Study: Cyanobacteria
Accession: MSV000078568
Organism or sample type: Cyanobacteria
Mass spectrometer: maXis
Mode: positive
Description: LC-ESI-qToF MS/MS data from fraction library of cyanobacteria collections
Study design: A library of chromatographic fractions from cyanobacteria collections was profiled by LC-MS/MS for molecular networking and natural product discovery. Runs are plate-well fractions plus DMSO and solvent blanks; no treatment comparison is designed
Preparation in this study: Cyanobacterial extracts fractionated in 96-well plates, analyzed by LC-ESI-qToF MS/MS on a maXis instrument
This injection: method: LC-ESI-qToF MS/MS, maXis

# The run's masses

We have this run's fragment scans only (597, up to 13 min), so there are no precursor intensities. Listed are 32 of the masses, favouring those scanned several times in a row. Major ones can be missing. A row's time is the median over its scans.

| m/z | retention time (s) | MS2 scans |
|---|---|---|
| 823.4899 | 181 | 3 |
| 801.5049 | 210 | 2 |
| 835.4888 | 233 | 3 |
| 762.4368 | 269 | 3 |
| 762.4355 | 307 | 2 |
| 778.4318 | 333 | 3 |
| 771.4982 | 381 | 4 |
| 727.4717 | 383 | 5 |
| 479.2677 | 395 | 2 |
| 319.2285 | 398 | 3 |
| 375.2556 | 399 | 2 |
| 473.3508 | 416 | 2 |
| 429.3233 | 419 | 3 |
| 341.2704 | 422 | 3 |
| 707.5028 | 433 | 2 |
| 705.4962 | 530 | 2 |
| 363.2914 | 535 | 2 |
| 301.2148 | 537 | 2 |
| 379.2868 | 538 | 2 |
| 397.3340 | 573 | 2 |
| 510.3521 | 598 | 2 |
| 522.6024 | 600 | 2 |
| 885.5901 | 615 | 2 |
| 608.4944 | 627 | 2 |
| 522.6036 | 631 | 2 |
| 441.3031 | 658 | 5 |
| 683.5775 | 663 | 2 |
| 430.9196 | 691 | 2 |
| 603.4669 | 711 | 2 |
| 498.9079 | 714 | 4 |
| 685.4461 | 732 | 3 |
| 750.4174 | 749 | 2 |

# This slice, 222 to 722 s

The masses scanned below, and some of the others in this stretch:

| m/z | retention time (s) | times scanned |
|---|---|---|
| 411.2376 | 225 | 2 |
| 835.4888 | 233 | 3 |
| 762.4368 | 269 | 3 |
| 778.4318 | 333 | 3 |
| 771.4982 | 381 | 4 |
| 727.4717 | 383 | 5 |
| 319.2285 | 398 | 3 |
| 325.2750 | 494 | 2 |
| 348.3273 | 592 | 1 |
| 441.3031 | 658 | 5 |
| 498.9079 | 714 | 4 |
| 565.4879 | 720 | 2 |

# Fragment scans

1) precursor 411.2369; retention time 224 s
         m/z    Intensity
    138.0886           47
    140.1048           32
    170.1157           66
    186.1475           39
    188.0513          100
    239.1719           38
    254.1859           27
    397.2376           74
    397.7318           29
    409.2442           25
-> Best ion formula, uncertain: C22H35O7+. Another ion of the same compound would help confirm this. Some main peaks are unassigned, so the spectrum may be mixed.

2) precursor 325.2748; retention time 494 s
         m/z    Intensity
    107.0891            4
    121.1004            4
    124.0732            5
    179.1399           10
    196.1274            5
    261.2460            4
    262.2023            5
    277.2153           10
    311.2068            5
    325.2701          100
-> Best ion formula, uncertain: C20H37O3+.

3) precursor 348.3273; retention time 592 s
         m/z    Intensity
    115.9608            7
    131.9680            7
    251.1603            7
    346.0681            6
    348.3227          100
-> Best ion formula, uncertain: C21H43NNaO+. Another ion of the same compound would help confirm this.

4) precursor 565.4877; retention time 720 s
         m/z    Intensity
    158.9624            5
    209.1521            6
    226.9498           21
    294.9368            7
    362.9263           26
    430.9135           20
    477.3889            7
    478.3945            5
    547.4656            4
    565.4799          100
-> Best ion formula, uncertain: C35H65O5+. This scan alone may not settle the call.

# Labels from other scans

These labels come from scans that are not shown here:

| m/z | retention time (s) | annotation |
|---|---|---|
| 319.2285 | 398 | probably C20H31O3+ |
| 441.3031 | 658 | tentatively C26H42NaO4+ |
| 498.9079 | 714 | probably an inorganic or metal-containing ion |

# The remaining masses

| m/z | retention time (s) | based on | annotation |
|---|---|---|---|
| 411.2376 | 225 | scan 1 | tentatively C22H35O7+ (the spectrum may be mixed) |
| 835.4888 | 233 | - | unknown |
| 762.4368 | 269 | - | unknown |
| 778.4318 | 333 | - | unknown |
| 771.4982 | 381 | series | probably an ethoxylated polymer, one of a series 44.026 Da apart in neutral mass |
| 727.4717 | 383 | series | probably an ethoxylated polymer, one of a series 44.026 Da apart in neutral mass |
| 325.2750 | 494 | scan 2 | tentatively C20H37O3+ |
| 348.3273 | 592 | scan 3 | tentatively C21H43NNaO+ |
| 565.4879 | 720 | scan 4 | tentatively C35H65O5+ |